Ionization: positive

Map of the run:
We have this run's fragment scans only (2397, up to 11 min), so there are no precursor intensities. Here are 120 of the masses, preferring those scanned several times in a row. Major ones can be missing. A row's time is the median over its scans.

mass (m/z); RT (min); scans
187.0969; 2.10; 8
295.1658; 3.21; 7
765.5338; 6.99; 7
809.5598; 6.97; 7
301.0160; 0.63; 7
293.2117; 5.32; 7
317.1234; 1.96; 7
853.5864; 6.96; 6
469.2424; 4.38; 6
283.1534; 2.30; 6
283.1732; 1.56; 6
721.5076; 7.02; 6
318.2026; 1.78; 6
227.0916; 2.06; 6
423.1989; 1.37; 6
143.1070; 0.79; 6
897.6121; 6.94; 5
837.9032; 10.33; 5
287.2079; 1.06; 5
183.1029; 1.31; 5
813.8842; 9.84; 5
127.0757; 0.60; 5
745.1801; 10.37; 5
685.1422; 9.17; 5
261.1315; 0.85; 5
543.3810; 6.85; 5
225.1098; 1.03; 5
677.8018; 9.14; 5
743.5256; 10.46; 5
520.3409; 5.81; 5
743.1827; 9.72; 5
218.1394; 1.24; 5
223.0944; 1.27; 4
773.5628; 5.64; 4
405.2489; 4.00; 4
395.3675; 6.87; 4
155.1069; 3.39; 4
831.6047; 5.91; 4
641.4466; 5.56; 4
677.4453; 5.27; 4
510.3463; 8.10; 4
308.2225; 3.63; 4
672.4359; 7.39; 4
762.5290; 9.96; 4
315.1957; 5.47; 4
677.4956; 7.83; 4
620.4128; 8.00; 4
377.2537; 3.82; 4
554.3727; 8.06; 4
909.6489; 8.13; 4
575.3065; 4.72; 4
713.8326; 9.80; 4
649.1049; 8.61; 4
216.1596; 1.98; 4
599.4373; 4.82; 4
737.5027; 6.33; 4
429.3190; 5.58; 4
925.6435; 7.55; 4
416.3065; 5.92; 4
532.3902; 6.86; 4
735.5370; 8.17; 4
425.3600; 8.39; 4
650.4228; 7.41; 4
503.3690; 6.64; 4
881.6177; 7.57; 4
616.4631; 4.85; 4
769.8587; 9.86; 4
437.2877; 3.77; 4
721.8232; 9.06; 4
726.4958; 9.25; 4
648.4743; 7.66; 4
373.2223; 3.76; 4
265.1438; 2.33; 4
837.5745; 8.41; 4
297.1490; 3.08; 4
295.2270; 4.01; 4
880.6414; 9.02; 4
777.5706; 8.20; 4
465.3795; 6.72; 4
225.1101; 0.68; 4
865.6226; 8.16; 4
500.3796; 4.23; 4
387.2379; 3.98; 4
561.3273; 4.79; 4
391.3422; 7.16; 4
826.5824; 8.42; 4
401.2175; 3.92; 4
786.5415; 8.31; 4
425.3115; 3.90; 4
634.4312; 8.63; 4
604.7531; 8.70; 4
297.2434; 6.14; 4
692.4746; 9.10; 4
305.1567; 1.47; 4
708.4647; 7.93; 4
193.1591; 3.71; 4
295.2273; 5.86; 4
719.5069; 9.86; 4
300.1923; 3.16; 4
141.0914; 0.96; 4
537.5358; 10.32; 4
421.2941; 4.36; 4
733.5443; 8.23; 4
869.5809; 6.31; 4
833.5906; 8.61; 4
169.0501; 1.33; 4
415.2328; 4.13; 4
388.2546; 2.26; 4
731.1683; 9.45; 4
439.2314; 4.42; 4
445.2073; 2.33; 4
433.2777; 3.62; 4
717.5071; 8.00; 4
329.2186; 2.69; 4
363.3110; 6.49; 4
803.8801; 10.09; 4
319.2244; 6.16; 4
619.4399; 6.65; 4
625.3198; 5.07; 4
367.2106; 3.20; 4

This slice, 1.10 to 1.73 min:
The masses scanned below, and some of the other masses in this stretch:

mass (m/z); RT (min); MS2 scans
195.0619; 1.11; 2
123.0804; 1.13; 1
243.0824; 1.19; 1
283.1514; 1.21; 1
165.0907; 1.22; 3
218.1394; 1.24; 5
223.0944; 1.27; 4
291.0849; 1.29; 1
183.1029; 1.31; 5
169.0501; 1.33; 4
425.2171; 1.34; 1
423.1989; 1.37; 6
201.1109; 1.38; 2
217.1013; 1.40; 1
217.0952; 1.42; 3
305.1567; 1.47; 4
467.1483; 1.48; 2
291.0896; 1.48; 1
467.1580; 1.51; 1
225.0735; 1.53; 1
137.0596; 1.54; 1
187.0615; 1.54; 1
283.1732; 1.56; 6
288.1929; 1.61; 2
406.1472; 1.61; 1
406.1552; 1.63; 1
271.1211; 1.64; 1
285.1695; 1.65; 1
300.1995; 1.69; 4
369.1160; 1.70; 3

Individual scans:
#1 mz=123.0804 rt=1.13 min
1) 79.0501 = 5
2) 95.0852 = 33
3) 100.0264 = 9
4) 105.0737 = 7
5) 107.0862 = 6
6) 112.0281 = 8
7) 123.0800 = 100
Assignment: Ion C8H11O+, likely [M+H]+ of C8H10O; structure open.

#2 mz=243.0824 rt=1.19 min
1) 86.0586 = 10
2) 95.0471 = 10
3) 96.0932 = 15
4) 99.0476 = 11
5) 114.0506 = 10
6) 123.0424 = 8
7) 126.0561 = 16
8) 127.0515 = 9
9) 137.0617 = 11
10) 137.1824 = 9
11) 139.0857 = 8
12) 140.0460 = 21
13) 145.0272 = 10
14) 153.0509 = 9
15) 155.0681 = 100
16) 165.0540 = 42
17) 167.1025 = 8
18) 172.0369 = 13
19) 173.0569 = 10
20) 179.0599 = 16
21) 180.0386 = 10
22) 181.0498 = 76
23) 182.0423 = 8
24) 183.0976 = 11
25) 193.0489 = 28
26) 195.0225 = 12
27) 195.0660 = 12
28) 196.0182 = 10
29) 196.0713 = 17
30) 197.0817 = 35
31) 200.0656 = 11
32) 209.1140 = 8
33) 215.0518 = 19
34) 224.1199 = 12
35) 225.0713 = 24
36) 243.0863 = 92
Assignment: Losses from the precursor: H2O to 225.0713, C2H4 to 215.0518.

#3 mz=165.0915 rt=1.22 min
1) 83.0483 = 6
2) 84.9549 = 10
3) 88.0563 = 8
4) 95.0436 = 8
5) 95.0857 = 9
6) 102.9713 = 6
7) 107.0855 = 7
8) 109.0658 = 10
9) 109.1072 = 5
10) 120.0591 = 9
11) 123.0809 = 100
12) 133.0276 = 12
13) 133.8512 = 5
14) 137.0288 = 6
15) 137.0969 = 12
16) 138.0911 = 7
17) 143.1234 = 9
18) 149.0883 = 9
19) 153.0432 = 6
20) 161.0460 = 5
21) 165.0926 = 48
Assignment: Best ion formula, uncertain: C10H13O2+.
Peaks: 83.0483: C5H7O+ loss of C5H6O | 95.0857: C7H11+ loss of C3H2O2 | 107.0855: C8H11+ loss of C2H2O2 | 123.0809: C8H11O+ loss of C2H2O | 165.0926: precursor

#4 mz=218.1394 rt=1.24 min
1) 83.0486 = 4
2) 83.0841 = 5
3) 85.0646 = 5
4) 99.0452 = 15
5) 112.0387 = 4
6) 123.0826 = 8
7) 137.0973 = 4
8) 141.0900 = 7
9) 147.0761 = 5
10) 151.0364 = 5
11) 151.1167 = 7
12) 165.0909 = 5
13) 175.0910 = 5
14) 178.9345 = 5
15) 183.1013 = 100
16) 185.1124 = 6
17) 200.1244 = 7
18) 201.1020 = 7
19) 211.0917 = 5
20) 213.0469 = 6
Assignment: The ion is C10H20NO4+.
Peaks: 83.0486: C5H7O+ loss of C5H13NO3 | 85.0646: C5H9O+ loss of C5H11NO3 | 112.0387: C5H6NO2+ | 141.0900: C8H13O2+ loss of C2H7NO2 | 165.0909: C10H13O2+ loss of 2 H2O + NH3 | 183.1013: C10H15O3+ loss of H2O + NH3

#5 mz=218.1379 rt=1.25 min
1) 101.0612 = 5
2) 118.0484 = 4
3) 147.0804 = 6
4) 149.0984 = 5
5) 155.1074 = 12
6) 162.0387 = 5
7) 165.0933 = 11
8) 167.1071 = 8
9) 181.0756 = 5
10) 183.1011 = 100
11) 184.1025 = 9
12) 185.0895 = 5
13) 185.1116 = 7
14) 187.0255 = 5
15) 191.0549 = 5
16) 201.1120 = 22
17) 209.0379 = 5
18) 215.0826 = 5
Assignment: Ion C10H20NO4+, likely [M+NH4]+ of C10H16O4; structure open. This scan alone may not settle the call.
Peaks: 147.0804: C10H11O+ | 183.1011: C10H15O3+ loss of H2O + NH3 | 201.1120: C10H17O4+ loss of NH3
Possible structures for C10H16O4 [M+NH4]+ (probability): 6,9-dioxo-decanoic acid, CC(=O)CCC(=O)CCCCC(=O)O, p=5% | 2-[1-(carboxymethyl)cyclohexyl]acetic acid, O=C(O)CC1(CC(=O)O)CCCCC1, p=3% | CC12CCC3(C)C(C)(OOC3(C)O1)O2, p=3% | none of these, p=89%

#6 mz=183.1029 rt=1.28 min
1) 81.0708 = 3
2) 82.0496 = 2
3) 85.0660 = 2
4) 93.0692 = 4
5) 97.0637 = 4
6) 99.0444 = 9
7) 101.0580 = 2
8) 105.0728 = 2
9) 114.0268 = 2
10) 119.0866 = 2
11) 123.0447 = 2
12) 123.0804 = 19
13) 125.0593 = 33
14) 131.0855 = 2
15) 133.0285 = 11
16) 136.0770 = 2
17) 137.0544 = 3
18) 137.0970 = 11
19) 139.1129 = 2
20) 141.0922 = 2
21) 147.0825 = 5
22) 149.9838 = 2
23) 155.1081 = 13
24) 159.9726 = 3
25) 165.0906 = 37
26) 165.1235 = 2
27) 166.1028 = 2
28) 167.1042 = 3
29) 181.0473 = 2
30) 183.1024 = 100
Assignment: Appears at about the same time as scan 5, and the two masses fit one molecule, C10H16O4, as [M+NH4]+ there and [M+H-H2O]+ here. Going by this scan only: Losses from the precursor: CO to 155.1081, 2 H2O to 147.0825, CH2O2 to 137.0970. Low-mass fragments fit 125.0593 C7H9O2+, 123.0804 C8H11O+, 99.0444 C5H7O2+.

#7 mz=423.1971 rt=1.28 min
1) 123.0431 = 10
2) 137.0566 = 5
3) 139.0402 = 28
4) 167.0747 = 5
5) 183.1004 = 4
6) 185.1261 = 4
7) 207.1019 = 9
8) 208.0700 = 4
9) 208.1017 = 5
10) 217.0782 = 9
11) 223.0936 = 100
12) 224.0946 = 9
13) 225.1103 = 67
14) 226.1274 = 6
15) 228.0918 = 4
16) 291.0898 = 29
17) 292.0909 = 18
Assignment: Best ion formula, uncertain: C20H32NaO8+.
Peaks: 123.0431: C7H7O2+ | 137.0566: C6H10NaO2+ | 183.1004: C10H15O3+ | 207.1019: C12H15O3+ | 223.0936: C10H16NaO4+ | 225.1103: C10H18NaO4+ loss of C10H14O4 | 292.0909: C13H17NaO6+•

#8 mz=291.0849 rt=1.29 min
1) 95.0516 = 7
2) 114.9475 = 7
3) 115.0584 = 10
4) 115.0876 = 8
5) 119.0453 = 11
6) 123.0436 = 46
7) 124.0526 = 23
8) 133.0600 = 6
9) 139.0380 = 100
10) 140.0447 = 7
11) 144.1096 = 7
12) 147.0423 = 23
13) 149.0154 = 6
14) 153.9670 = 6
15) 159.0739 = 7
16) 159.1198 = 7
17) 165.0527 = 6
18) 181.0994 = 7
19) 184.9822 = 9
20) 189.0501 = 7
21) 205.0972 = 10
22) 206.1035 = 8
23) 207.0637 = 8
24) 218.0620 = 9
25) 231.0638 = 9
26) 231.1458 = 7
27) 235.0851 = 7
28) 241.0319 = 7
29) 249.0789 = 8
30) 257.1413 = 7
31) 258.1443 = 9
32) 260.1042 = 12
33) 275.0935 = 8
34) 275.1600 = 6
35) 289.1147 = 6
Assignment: The ion is C15H15O6+. This scan alone may not settle the call.
Peaks: 123.0436: C7H7O2+ loss of C8H8O4 | 124.0526: C7H8O2+• | 139.0380: C7H7O3+ loss of C8H8O3 | 231.0638: C13H11O4+ loss of C2H4O2
Possible structures for C15H14O6 [M+H]+ (probability): epicatechin, Oc1cc(O)c2c(c1)OC(c1ccc(O)c(O)c1)C(O)C2, p=31% | 3`,4,4`,5,7-Pentahydroxyflavan, Oc1cc(O)c2c(c1)OC(c1ccc(O)c(O)c1)CC2O, p=5% | 2-(2,3-dihydroxyphenyl)-3,4-dihydro-2H-chromene-3,5,7-triol, Oc1cc(O)c2c(c1)OC(c1cccc(O)c1O)C(O)C2, p=4% | none of these, p=60%

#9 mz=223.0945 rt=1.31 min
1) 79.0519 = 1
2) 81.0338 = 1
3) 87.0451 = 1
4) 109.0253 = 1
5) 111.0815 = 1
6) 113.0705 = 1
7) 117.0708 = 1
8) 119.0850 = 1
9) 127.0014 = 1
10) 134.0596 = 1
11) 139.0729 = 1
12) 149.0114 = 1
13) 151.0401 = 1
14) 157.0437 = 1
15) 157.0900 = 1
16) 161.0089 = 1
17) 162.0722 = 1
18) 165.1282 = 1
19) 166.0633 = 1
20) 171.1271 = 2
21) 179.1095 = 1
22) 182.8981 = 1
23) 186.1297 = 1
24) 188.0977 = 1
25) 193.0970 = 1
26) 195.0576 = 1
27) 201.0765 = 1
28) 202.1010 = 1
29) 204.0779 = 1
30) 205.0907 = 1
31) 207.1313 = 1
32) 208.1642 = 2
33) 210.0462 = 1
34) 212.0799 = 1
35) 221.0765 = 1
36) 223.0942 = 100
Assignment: Comes out with scan 5, and together they fit one molecule, C10H16O4, as [M+NH4]+ there and [M+Na]+ here. So this ion is probably C10H16NaO4+.

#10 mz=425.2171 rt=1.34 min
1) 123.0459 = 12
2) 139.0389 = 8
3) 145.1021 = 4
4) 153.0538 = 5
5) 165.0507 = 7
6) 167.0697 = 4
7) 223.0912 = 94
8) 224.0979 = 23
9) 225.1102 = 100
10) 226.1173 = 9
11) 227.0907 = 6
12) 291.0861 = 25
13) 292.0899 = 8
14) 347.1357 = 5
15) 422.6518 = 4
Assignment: Best ion formula, uncertain: C23H29N4O4+. This scan alone may not settle the call. Much of the strong signal is not assigned to this ion.

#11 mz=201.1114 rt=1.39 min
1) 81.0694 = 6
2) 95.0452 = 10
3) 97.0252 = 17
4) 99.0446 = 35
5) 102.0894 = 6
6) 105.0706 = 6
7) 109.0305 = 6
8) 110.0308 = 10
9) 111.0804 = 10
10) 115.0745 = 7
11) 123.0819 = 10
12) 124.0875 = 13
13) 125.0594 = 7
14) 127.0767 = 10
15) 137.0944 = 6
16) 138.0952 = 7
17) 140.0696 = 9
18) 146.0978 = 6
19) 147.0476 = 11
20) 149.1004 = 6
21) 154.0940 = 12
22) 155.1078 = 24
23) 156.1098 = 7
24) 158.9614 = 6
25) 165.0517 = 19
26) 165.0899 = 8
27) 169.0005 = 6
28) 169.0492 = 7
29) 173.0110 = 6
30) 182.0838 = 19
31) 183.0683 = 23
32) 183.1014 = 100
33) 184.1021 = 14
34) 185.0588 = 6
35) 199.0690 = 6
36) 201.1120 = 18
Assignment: The ion is C10H17O4+. This scan alone may not settle the call.

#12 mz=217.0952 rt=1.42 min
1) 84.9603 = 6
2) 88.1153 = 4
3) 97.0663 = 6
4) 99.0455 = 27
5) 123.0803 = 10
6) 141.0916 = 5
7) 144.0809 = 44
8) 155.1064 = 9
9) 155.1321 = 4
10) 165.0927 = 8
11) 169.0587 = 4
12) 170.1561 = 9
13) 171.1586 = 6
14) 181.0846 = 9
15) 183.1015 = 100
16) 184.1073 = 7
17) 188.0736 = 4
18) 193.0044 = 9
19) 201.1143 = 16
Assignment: Low-mass fragments fit 123.0803 C8H11O+.

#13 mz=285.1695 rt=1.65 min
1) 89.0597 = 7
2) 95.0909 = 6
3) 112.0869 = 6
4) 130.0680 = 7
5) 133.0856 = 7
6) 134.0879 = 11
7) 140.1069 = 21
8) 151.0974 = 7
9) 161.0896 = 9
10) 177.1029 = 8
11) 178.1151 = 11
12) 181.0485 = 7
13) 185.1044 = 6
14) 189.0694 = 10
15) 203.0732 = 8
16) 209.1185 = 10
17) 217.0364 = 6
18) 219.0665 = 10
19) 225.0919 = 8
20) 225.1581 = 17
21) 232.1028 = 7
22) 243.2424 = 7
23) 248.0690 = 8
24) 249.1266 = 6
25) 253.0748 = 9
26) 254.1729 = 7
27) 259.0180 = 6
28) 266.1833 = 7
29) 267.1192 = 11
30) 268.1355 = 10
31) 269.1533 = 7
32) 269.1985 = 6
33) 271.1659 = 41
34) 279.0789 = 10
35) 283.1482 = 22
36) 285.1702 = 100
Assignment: Low-mass fragments fit 140.1069 C8H14NO+, 133.0856 C6H13O3+, 112.0869 C5H10N3+, 89.0597 C4H9O2+.

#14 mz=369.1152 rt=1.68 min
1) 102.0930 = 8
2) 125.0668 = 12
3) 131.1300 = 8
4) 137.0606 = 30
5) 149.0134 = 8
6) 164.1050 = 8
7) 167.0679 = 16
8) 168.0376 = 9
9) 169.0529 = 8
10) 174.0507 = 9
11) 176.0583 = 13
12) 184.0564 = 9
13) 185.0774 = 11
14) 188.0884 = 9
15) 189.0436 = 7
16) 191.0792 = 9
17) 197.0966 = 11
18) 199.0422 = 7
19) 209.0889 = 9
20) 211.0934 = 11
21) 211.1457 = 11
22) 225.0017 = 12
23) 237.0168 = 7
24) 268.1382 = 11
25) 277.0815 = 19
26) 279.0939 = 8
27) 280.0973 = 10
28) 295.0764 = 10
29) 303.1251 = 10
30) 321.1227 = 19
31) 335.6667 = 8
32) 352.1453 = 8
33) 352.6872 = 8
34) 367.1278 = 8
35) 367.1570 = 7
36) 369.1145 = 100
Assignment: Best ion formula, uncertain: C15H22NaO9+. This scan alone may not settle the call.

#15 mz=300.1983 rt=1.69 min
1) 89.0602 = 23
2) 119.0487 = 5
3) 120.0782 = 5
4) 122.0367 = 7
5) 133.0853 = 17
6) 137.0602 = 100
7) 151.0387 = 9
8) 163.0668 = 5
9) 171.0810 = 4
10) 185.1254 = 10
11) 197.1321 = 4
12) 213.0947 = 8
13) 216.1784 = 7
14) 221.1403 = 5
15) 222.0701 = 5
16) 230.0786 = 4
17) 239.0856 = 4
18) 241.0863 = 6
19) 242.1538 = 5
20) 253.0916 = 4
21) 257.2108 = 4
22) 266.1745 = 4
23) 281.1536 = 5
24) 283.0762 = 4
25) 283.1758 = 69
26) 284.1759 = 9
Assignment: Best ion formula, uncertain: C16H30NO2S+. This scan alone may not settle the call.
Peaks: 119.0487: C8H7O+ | 137.0602: C8H9O2+ | 213.0947: C11H17O2S+ loss of C5H13N | 216.1784: C12H26NS+ loss of C4H4O2

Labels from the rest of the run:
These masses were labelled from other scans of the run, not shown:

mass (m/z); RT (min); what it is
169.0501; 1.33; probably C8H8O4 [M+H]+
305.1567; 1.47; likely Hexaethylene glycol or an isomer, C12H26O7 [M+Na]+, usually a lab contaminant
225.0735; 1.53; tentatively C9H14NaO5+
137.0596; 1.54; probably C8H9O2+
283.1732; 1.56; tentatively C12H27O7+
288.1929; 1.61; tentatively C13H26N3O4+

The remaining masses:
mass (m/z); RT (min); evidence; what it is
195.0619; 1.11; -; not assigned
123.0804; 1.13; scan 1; probably C8H10O [M+H]+
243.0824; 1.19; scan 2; not assigned
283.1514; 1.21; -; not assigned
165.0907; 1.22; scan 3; tentatively C10H13O2+
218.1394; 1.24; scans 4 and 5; probably C10H16O4 [M+NH4]+
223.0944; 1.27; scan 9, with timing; probably [M+Na]+ of the molecule that gives 218.1394 (C10H16O4)
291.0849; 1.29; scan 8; probably C15H15O6+
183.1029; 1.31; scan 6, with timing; probably [M+H-H2O]+ of the molecule that gives 218.1394 (C10H16O4)
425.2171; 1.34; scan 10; tentatively C23H29N4O4+ (the spectrum may be mixed)
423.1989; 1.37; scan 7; tentatively C20H32NaO8+
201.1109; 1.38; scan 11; probably C10H17O4+
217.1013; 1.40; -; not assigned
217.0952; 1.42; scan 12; not assigned
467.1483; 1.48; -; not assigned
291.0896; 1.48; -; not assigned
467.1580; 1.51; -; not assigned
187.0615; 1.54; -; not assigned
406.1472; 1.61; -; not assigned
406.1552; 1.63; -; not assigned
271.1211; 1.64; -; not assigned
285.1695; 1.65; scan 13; not assigned
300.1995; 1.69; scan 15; tentatively C16H30NO2S+
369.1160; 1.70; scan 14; tentatively C15H22NaO9+

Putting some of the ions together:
- At 1.24 min, 3 masses probably come from one molecule, C10H16O4: 218.1394 [M+NH4]+, 223.0944 [M+Na]+ and 183.1029 [M+H-H2O]+.